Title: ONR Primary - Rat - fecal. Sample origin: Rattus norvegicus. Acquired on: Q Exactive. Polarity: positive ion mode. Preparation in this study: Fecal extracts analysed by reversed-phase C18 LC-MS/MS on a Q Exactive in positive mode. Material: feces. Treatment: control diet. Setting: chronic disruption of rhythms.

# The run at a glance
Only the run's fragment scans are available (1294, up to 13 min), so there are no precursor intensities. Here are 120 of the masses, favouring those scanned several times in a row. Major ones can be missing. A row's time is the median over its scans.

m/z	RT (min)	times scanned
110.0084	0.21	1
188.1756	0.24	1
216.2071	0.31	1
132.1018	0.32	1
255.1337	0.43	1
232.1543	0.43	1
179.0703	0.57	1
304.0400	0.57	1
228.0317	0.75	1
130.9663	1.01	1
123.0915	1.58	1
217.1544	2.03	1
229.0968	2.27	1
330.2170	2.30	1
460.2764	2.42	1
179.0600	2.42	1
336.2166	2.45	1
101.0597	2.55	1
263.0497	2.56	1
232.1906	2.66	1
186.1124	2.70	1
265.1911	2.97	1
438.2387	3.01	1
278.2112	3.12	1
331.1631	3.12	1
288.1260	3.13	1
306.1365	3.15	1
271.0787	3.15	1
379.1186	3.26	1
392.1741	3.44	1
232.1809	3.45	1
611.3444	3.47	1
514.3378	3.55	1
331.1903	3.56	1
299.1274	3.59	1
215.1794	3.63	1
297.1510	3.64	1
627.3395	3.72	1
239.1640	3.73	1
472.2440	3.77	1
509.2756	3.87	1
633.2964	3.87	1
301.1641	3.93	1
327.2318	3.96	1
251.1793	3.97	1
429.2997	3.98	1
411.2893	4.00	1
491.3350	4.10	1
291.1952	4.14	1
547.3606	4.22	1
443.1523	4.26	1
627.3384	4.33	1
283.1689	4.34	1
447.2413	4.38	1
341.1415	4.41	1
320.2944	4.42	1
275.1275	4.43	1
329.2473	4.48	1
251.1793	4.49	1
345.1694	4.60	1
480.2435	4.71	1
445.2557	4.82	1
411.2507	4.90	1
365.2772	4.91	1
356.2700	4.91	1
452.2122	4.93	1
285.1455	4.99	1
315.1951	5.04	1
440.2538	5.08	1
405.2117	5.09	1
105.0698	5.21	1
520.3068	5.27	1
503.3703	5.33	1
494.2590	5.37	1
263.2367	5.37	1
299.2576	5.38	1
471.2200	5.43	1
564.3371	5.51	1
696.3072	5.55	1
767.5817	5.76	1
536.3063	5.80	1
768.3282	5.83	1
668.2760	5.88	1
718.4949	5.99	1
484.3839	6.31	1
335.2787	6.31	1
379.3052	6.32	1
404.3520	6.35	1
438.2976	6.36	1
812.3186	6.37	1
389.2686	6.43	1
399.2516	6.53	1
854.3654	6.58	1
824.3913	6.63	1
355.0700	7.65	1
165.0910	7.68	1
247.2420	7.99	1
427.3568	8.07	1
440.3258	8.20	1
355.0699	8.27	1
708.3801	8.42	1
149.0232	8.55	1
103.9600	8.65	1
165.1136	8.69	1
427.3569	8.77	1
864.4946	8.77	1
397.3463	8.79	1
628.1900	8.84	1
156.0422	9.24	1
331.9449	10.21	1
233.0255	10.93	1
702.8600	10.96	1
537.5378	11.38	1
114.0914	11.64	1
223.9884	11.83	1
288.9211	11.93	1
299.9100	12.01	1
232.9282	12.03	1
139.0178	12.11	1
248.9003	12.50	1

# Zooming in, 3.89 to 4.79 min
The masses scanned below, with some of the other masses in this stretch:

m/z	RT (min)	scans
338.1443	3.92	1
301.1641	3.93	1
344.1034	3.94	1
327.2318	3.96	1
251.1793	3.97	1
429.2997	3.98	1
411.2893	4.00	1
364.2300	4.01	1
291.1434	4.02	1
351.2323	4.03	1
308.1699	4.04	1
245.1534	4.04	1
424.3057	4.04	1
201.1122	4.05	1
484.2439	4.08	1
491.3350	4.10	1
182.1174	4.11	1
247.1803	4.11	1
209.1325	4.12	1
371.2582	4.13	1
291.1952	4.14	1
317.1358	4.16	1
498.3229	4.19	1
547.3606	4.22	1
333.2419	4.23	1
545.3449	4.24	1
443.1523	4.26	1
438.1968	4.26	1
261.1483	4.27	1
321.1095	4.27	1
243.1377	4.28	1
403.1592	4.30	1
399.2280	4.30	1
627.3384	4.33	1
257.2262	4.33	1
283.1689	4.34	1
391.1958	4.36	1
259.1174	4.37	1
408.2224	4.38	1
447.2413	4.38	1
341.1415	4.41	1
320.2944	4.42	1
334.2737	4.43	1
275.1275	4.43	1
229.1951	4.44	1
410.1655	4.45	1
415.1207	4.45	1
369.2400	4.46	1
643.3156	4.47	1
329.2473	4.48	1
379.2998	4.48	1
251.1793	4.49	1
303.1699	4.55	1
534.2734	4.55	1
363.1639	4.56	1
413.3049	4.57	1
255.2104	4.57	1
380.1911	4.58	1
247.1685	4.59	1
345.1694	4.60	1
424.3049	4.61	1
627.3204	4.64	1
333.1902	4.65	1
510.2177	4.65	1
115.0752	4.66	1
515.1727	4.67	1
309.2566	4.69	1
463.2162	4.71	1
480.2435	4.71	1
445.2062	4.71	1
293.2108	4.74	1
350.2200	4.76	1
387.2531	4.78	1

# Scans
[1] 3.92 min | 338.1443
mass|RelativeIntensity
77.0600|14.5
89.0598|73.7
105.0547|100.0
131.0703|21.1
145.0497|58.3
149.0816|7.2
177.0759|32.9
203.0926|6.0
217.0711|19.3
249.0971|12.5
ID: Ion C13H24NO9+, likely [M+NH4]+ of C13H20O9; structure open.
Chance of each structure for C13H20O9 [M+NH4]+: COC(C)C(=O)OC(C)C(=O)OC(C)C(=O)OC(C)C(=O)O 0.18 | COC(=O)C(C)OC(=O)C(C)OC(=O)C(C)OC(=O)C(C)O (in silico) 0.13 | not listed 0.69
Assigned peaks: 77.0600: C3H9O2+ | 89.0598: C4H9O2+ | 105.0547: C4H9O3+ | 131.0703: C6H11O3+ | 145.0497: C6H9O4+ | 149.0816: C6H13O4+ | 177.0759: C7H13O5+ | 217.0711: C9H13O6+ | 249.0971: C10H17O7+ loss of C3H7NO2

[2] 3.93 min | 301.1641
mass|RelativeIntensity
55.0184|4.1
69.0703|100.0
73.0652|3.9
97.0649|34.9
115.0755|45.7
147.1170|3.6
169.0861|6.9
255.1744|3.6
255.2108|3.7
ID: Ion formula probably C15H25O6+. The call may need more than this one scan.
Assigned peaks: 55.0184: C3H3O+ | 69.0703: C5H9+ | 97.0649: C6H9O+ | 115.0755: C6H11O2+ | 169.0861: C9H13O3+

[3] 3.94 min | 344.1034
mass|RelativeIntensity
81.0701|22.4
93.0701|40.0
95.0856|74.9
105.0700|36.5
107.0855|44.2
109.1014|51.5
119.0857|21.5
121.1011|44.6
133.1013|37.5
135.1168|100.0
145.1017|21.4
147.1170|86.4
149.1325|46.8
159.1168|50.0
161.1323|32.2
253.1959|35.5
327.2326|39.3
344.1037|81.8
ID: Fragments with one fitting formula: 159.1168 C12H15+, 147.1170 C11H15+, 145.1017 C11H13+, 135.1168 C10H15+, 133.1013 C10H13+, 121.1011 C9H13+, 119.0857 C9H11+, 109.1014 C8H13+, 107.0855 C8H11+, 105.0700 C8H9+, 95.0856 C7H11+, 93.0701 C7H9+, 81.0701 C6H9+. Tentative formulas, best first: C18H19NO4P+, score 0.14.

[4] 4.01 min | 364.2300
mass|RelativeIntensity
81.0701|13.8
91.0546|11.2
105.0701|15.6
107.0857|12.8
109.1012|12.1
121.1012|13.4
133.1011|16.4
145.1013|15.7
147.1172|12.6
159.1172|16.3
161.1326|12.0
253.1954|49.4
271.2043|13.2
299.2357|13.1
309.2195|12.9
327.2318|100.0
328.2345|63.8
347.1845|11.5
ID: Fragments with one fitting formula: 161.1326 C12H17+, 159.1172 C12H15+, 147.1172 C11H15+, 145.1013 C11H13+, 133.1011 C10H13+, 121.1012 C9H13+, 109.1012 C8H13+, 107.0857 C8H11+, 105.0701 C8H9+, 91.0546 C7H7+, 81.0701 C6H9+.

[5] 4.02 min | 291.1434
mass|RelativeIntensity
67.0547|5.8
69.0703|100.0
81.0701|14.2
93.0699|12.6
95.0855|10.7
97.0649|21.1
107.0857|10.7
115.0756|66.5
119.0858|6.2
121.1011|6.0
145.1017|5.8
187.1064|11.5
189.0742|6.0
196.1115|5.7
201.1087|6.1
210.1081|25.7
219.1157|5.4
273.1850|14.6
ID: Ion formula probably C13H23O7+.
Assigned peaks: 67.0547: C5H7+ | 69.0703: C5H9+ | 81.0701: C6H9+ | 93.0699: C7H9+ | 95.0855: C7H11+ | 97.0649: C6H9O+ | 107.0857: C8H11+ | 115.0756: C6H11O2+ | 119.0858: C9H11+ | 121.1011: C9H13+ | 145.1017: C11H13+

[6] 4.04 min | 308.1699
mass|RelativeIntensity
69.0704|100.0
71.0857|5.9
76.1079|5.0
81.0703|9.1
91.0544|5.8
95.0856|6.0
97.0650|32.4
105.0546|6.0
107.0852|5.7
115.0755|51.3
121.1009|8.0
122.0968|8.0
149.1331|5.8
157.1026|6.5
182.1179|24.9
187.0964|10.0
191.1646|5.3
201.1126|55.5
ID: Ion formula probably C13H26NO7+.
Assigned peaks: 69.0704: C5H9+ | 71.0857: C5H11+ | 81.0703: C6H9+ | 91.0544: C7H7+ | 95.0856: C7H11+ | 97.0650: C6H9O+ | 105.0546: C4H9O3+ | 107.0852: C8H11+ | 115.0755: C6H11O2+ | 121.1009: C9H13+ | 149.1331: C11H17+ | 182.1179: C10H16NO2+ | 187.0964: C9H15O4+ | 191.1646: C10H23O3+ | 201.1126: C10H17O4+

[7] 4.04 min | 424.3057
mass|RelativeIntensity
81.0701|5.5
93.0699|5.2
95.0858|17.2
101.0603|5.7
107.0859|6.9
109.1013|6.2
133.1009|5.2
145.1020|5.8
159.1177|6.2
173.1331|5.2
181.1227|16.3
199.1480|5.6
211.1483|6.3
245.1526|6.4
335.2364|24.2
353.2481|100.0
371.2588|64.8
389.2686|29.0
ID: Composition C24H42NO5+; not identified further. Class: Steroids and steroid derivatives.
Assigned peaks: 81.0701: C6H9+ | 93.0699: C7H9+ | 95.0858: C7H11+ | 101.0603: C5H9O2+ | 107.0859: C8H11+ | 109.1013: C8H13+ | 133.1009: C10H13+ | 145.1020: C11H13+ | 159.1177: C12H15+ | 173.1331: C13H17+ | 181.1227: C11H17O2+ | 199.1480: C15H19+ | 211.1483: C16H19+ | 335.2364: C24H31O+ | 353.2481: C24H33O2+ | 371.2588: C24H35O3+ loss of 2 H2O + NH3 | 389.2686: C24H37O4+ loss of H2O + NH3

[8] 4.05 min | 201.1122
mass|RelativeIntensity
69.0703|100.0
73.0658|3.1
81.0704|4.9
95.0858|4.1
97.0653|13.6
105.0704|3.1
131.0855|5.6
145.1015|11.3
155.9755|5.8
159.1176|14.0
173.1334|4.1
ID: Ion formula probably C10H17O4+.
Assigned peaks: 69.0703: C5H9+ | 81.0704: C6H9+ | 95.0858: C7H11+ | 97.0653: C6H9O+

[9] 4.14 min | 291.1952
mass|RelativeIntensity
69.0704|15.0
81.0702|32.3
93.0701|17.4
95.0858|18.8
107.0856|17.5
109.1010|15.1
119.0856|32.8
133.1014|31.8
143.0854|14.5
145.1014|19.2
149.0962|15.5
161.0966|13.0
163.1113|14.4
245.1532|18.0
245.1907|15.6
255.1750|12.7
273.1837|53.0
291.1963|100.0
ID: Composition C18H27O3+; not identified further.
Assigned peaks: 69.0704: C5H9+ | 81.0702: C6H9+ | 93.0701: C7H9+ | 95.0858: C7H11+ | 107.0856: C8H11+ | 109.1010: C8H13+ | 119.0856: C9H11+ | 133.1014: C10H13+ | 143.0854: C11H11+ | 145.1014: C11H13+ | 149.0962: C10H13O+ | 161.0966: C11H13O+ | 163.1113: C11H15O+ | 245.1532: C16H21O2+ loss of C2H6O | 245.1907: C17H25O+ loss of CH2O2 | 255.1750: C18H23O+ loss of 2 H2O | 291.1963: C18H27O3+ (precursor)

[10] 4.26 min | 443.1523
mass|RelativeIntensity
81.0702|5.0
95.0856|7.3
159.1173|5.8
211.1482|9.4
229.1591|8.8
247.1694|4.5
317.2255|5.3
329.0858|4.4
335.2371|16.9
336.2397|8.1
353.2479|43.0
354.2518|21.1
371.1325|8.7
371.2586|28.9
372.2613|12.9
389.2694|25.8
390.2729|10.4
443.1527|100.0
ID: Composition C18H28NaO11+; not identified further. This ion alone may not settle the call. Some main peaks are unassigned, so the spectrum may be mixed.

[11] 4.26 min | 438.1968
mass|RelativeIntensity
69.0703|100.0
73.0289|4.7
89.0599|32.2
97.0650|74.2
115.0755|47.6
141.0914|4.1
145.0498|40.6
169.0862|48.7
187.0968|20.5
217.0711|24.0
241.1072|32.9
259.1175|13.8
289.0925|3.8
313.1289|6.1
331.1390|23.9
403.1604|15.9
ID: Ion C18H32NO11+, likely [M+NH4]+ of C18H28O11; structure open.
Assigned peaks: 69.0703: C5H9+ | 73.0289: C3H5O2+ | 89.0599: C4H9O2+ | 97.0650: C6H9O+ | 115.0755: C6H11O2+ | 141.0914: C8H13O2+ | 145.0498: C6H9O4+ | 169.0862: C9H13O3+ | 187.0968: C9H15O4+ | 217.0711: C9H13O6+ | 241.1072: C12H17O5+ | 259.1175: C12H19O6+ | 313.1289: C15H21O7+ | 331.1390: C15H23O8+ | 403.1604: C18H27O10+ loss of H2O + NH3

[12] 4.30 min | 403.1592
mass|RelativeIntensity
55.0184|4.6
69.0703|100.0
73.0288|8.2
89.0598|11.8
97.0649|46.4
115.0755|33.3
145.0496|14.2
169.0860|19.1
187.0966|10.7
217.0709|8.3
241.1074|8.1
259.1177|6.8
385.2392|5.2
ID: Comes out with scan 11, and the two masses fit one molecule, C18H28O11, as [M+NH4]+ there and [M+H-H2O]+ here. So this ion is probably C18H27O10+.
Assigned peaks: 55.0184: C3H3O+ | 69.0703: C5H9+ | 73.0288: C3H5O2+ | 89.0598: C4H9O2+ | 97.0649: C6H9O+ | 115.0755: C6H11O2+ | 145.0496: C6H9O4+ | 169.0860: C9H13O3+ | 187.0966: C9H15O4+ | 217.0709: C9H13O6+ | 241.1074: C12H17O5+ | 259.1177: C12H19O6+

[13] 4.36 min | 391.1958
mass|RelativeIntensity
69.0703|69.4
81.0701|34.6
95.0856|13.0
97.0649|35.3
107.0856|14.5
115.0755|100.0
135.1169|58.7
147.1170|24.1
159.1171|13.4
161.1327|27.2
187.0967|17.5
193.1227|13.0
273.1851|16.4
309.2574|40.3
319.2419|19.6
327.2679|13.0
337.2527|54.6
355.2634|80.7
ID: Composition C18H31O9+; not identified further. This ion alone may not settle the call.
Assigned peaks: 69.0703: C5H9+ | 81.0701: C6H9+ | 95.0856: C7H11+ | 97.0649: C6H9O+ | 107.0856: C8H11+ | 115.0755: C6H11O2+ | 135.1169: C10H15+ | 147.1170: C11H15+ | 159.1171: C12H15+ | 161.1327: C12H17+ | 187.0967: C9H15O4+ | 193.1227: C12H17O2+

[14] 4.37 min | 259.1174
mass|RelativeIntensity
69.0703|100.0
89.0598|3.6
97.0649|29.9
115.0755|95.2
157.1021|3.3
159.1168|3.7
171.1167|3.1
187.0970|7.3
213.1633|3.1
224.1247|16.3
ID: Ion formula probably C12H19O6+.
Assigned peaks: 69.0703: C5H9+ | 97.0649: C6H9O+ | 115.0755: C6H11O2+ | 187.0970: C9H15O4+ loss of C3H4O2

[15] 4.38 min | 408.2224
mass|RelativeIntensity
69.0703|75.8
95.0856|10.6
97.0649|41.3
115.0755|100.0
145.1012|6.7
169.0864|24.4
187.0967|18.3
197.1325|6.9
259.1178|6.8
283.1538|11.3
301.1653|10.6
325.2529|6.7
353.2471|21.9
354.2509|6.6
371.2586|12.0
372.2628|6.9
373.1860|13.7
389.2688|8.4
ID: Ion C18H34NO9+, likely [M+NH4]+ of C18H30O9; structure open.
Assigned peaks: 69.0703: C5H9+ | 95.0856: C7H11+ | 97.0649: C6H9O+ | 115.0755: C6H11O2+ | 145.1012: C11H13+ | 169.0864: C9H13O3+ | 187.0967: C9H15O4+ | 197.1325: C15H17+ | 259.1178: C12H19O6+ | 283.1538: C15H23O5+ | 301.1653: C15H25O6+ | 373.1860: C18H29O8+ loss of H2O + NH3

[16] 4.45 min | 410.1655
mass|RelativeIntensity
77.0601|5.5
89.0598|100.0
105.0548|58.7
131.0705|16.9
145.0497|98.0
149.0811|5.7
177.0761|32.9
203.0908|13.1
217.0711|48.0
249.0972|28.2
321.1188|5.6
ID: Ion C16H28NO11+, likely [M+NH4]+ of C16H24O11; structure open.
Chance of each structure for C16H24O11 [M+NH4]+: COC(=O)C(C)OC(=O)C(C)OC(=O)C(C)OC(=O)C(C)OC(=O)C(C)O (in silico) 0.10 | CC(C=O)OC(=O)C(C)OC(=O)OCCCOC(=O)C(C)OC(=O)C(C)O 0.03 | not listed 0.87
Assigned peaks: 77.0601: C3H9O2+ | 89.0598: C4H9O2+ | 105.0548: C4H9O3+ | 131.0705: C6H11O3+ | 145.0497: C6H9O4+ | 149.0811: C6H13O4+ | 177.0761: C7H13O5+ | 203.0908: C9H15O5+ | 217.0711: C9H13O6+ | 249.0972: C10H17O7+ | 321.1188: C13H21O9+ loss of C3H7NO2

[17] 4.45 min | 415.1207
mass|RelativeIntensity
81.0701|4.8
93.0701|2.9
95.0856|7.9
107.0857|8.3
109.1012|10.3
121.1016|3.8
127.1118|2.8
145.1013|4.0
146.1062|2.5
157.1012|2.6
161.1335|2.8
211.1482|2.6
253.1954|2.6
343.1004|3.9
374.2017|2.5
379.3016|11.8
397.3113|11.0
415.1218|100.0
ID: Elutes with scan 16, and the two masses fit one molecule, C16H24O11, as [M+NH4]+ there and [M+Na]+ here. That would make the ion C16H24NaO11+.
Assigned peaks: 81.0701: C6H9+ | 93.0701: C7H9+ | 95.0856: C7H11+ | 107.0857: C8H11+ | 109.1012: C8H13+ | 121.1016: C9H13+ | 127.1118: C8H15O+ | 145.1013: C11H13+ | 157.1012: C12H13+ | 161.1335: C12H17+ | 343.1004: C13H20NaO9+ loss of C3H4O2 | 415.1218: C16H24NaO11+ (precursor)

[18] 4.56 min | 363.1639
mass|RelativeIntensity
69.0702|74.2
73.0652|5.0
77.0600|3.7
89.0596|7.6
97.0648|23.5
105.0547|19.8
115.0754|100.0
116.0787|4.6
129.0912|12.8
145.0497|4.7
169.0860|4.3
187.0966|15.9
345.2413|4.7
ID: Ion C16H27O9+, likely [M+H]+ of C16H26O9; structure open.
Assigned peaks: 69.0702: C5H9+ | 73.0652: C4H9O+ | 89.0596: C4H9O2+ | 97.0648: C6H9O+ | 105.0547: C4H9O3+ | 115.0754: C6H11O2+ | 129.0912: C7H13O2+ | 145.0497: C6H9O4+ | 169.0860: C9H13O3+ | 187.0966: C9H15O4+

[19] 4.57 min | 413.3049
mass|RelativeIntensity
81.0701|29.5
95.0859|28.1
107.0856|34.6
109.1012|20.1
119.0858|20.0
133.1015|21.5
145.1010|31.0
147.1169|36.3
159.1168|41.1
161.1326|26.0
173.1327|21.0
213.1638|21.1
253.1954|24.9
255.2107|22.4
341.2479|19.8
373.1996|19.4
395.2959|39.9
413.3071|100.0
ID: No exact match. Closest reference: diosgenin, CC1CCC2(OC1)OC1CC3C4CC=C5CC(O)CCC5(C)C4CCC3(C)C1C2C ([M+H-H2O]+ 397.3101), shifted by +15.9949 (+O). That gives C27H41O3+. Treat the relationship as a lead only.
Assigned peaks: 81.0701: C6H9+ | 95.0859: C7H11+ | 107.0856: C8H11+ | 109.1012: C8H13+ | 119.0858: C9H11+ | 133.1015: C10H13+ | 145.1010: C11H13+ | 147.1169: C11H15+ | 159.1168: C12H15+ | 161.1326: C12H17+ | 173.1327: C13H17+ | 213.1638: C16H21+ | 253.1954: C19H25+ | 395.2959: C27H39O2+ loss of H2O | 413.3071: C27H41O3+ (precursor)

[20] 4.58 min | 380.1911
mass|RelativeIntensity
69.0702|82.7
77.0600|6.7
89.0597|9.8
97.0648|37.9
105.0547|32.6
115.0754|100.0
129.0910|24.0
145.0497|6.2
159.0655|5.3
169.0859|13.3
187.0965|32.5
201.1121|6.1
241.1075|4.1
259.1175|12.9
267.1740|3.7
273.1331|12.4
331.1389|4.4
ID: Comes out with scan 18, and the two masses fit one molecule, C16H26O9, as [M+H]+ there and [M+NH4]+ here. That would make the ion C16H30NO9+.
Assigned peaks: 69.0702: C5H9+ | 77.0600: C3H9O2+ | 89.0597: C4H9O2+ | 97.0648: C6H9O+ | 105.0547: C4H9O3+ | 115.0754: C6H11O2+ | 129.0910: C7H13O2+ | 145.0497: C6H9O4+ | 159.0655: C7H11O4+ | 169.0859: C9H13O3+ | 187.0965: C9H15O4+ | 201.1121: C10H17O4+ | 259.1175: C12H19O6+ | 273.1331: C13H21O6+ | 331.1389: C15H23O8+

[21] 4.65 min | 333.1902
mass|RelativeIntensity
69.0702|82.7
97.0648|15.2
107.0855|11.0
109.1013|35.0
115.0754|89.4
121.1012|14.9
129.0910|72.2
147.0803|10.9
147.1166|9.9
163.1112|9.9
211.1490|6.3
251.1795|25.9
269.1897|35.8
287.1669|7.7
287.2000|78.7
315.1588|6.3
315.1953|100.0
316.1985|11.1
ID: Fragments with one fitting formula: 129.0910 C7H13O2+, 121.1012 C9H13+, 115.0754 C6H11O2+, 109.1013 C8H13+, 107.0855 C8H11+, 97.0648 C6H9O+, 69.0702 C5H9+.

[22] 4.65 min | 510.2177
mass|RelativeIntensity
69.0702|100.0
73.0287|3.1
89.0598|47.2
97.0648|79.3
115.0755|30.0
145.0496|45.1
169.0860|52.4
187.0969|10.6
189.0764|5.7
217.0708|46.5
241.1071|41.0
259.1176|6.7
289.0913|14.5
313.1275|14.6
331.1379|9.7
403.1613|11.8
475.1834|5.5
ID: Ion C21H36NO13+, likely [M+NH4]+ of C21H32O13; structure open. Class: Carboxylic acids and derivatives.
Assigned peaks: 69.0702: C5H9+ | 89.0598: C4H9O2+ | 97.0648: C6H9O+ | 115.0755: C6H11O2+ | 145.0496: C6H9O4+ | 169.0860: C9H13O3+ | 187.0969: C9H15O4+ | 189.0764: C8H13O5+ | 217.0708: C9H13O6+ | 241.1071: C12H17O5+ | 259.1176: C12H19O6+ | 289.0913: C12H17O8+ | 313.1275: C15H21O7+ | 331.1379: C15H23O8+ | 403.1613: C18H27O10+ | 475.1834: C21H31O12+ loss of H2O + NH3

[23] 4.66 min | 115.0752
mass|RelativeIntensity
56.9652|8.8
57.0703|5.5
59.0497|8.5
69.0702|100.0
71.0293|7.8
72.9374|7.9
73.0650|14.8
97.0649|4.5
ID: Composition C6H11O2+; not identified further. Class: Lactones.
Assigned peaks: 57.0703: C4H9+ loss of C2H2O2 | 59.0497: C3H7O+ loss of C3H4O | 69.0702: C5H9+ loss of CH2O2 | 73.0650: C4H9O+ loss of C2H2O | 97.0649: C6H9O+ loss of H2O

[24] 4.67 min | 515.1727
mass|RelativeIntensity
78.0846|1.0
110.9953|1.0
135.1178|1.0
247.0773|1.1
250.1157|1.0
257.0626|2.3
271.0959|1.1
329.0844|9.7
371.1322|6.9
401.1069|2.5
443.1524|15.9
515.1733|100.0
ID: Comes out with scan 22, and the two masses fit one molecule, C21H32O13, as [M+NH4]+ there and [M+Na]+ here. So this ion is probably C21H32NaO13+.
Assigned peaks: 135.1178: C10H15+ | 257.0626: C9H14NaO7+ | 271.0959: C16H15O4+ | 329.0844: C12H18NaO9+ | 371.1322: C15H24NaO9+ | 443.1524: C18H28NaO11+ loss of C3H4O2 | 515.1733: C21H32NaO13+ (precursor)

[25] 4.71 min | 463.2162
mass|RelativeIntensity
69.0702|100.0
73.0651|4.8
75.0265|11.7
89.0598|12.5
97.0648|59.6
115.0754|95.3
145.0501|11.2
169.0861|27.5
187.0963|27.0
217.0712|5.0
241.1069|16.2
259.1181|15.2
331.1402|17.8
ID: Ion formula probably C21H35O11+.
Assigned peaks: 69.0702: C5H9+ | 73.0651: C4H9O+ | 89.0598: C4H9O2+ | 97.0648: C6H9O+ | 115.0754: C6H11O2+ | 145.0501: C6H9O4+ | 169.0861: C9H13O3+ | 187.0963: C9H15O4+ | 217.0712: C9H13O6+ | 241.1069: C12H17O5+ | 259.1181: C12H19O6+ | 331.1402: C15H23O8+

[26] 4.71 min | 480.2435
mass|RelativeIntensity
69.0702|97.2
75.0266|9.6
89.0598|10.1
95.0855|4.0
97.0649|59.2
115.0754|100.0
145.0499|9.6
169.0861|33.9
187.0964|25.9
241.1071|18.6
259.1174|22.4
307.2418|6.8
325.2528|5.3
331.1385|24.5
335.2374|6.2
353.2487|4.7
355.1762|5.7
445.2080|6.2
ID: Ion C21H38NO11+, likely [M+NH4]+ of C21H34O11; structure open. Class: Carboxylic acids and derivatives.
Assigned peaks: 69.0702: C5H9+ | 89.0598: C4H9O2+ | 95.0855: C7H11+ | 97.0649: C6H9O+ | 115.0754: C6H11O2+ | 145.0499: C6H9O4+ | 169.0861: C9H13O3+ | 187.0964: C9H15O4+ | 241.1071: C12H17O5+ | 259.1174: C12H19O6+ | 331.1385: C15H23O8+ | 355.1762: C18H27O7+ | 445.2080: C21H33O10+ loss of H2O + NH3

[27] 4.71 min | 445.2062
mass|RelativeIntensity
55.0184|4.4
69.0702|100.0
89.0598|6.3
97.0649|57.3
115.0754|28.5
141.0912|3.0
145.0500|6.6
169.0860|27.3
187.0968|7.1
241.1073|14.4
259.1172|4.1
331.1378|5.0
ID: Appears at about the same time as scan 26, and together they fit one molecule, C21H34O11, as [M+NH4]+ there and [M+H-H2O]+ here. The ion is then C21H33O10+.
Assigned peaks: 55.0184: C3H3O+ | 69.0702: C5H9+ | 89.0598: C4H9O2+ | 97.0649: C6H9O+ | 115.0754: C6H11O2+ | 145.0500: C6H9O4+ | 169.0860: C9H13O3+ | 187.0968: C9H15O4+ | 241.1073: C12H17O5+ | 259.1172: C12H19O6+ | 331.1378: C15H23O8+

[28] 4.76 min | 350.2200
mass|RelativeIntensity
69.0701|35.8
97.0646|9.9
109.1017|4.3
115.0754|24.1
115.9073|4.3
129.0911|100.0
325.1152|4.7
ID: Fragments with one fitting formula: 129.0911 C7H13O2+, 115.0754 C6H11O2+, 69.0701 C5H9+.

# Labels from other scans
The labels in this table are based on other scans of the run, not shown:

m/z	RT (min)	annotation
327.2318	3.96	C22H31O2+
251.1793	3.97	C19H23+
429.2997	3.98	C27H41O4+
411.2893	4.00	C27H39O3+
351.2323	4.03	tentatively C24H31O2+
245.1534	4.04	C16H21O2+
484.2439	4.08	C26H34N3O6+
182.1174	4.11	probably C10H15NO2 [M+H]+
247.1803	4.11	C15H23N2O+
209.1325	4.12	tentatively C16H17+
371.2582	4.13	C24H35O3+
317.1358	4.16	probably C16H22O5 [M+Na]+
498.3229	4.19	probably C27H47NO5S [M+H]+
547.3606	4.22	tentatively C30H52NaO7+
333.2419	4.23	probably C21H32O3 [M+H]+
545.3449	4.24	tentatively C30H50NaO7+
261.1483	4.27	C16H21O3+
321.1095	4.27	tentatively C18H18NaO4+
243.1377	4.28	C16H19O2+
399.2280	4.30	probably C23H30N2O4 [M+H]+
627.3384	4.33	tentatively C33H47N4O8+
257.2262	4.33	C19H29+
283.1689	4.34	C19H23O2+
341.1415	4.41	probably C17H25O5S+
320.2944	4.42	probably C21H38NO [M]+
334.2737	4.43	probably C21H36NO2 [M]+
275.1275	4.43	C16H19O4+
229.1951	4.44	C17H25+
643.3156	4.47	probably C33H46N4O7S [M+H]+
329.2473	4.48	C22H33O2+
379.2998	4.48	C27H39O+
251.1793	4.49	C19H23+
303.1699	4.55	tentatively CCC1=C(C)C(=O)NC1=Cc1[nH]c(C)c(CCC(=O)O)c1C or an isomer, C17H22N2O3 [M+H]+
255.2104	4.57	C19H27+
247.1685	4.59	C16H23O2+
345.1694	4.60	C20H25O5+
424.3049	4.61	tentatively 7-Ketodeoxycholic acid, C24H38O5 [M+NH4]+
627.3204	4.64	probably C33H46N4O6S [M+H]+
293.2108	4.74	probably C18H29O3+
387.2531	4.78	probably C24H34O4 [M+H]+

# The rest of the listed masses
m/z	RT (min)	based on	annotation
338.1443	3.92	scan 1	probably C13H20O9 [M+NH4]+
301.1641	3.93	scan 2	tentatively C15H25O6+
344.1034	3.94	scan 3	unknown
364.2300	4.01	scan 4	unknown
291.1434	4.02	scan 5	tentatively C13H23O7+
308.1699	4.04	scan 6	tentatively C13H26NO7+
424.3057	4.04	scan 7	C24H42NO5+
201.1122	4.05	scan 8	tentatively C10H17O4+
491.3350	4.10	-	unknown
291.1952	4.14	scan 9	C18H27O3+
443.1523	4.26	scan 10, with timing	probably [M+Na]+ of the molecule that gives 438.1968 (C18H28O11)
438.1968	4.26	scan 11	probably C18H28O11 [M+NH4]+
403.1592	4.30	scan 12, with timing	probably [M+H-H2O]+ of the molecule that gives 438.1968 (C18H28O11)
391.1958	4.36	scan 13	probably C18H31O9+
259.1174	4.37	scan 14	tentatively C12H19O6+
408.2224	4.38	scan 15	probably C18H30O9 [M+NH4]+
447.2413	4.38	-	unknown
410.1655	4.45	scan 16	probably C16H24O11 [M+NH4]+
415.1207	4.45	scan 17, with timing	probably [M+Na]+ of the molecule that gives 410.1655 (C16H24O11)
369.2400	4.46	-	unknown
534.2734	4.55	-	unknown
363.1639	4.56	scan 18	probably C16H26O9 [M+H]+
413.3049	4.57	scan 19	C27H41O3+
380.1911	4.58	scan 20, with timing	probably [M+NH4]+ of the molecule that gives 363.1639 (C16H26O9)
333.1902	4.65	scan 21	unknown
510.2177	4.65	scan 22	probably C21H32O13 [M+NH4]+
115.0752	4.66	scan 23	C6H11O2+
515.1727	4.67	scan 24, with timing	probably [M+Na]+ of the molecule that gives 510.2177 (C21H32O13)
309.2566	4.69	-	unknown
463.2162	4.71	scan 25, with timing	probably [M+H]+ of the molecule that gives 480.2435 (C21H34O11)
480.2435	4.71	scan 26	probably C21H34O11 [M+NH4]+
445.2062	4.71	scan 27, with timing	probably [M+H-H2O]+ of the molecule that gives 480.2435 (C21H34O11)
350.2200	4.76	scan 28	unknown

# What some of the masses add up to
- At 4.26 min, 3 masses probably come from one molecule, C18H28O11: 438.1968 [M+NH4]+, 443.1523 [M+Na]+ and 403.1592 [M+H-H2O]+.
- At 4.45 min, 2 masses probably come from one molecule, C16H24O11: 410.1655 [M+NH4]+ and 415.1207 [M+Na]+.
- At 4.56 min, 2 masses probably come from one molecule, C16H26O9: 363.1639 [M+H]+ and 380.1911 [M+NH4]+.
- At 4.65 min, 2 masses probably come from one molecule, C21H32O13: 510.2177 [M+NH4]+ and 515.1727 [M+Na]+.
- At 4.71 min, 3 masses probably come from one molecule, C21H34O11: 480.2435 [M+NH4]+, 463.2162 [M+H]+ and 445.2062 [M+H-H2O]+.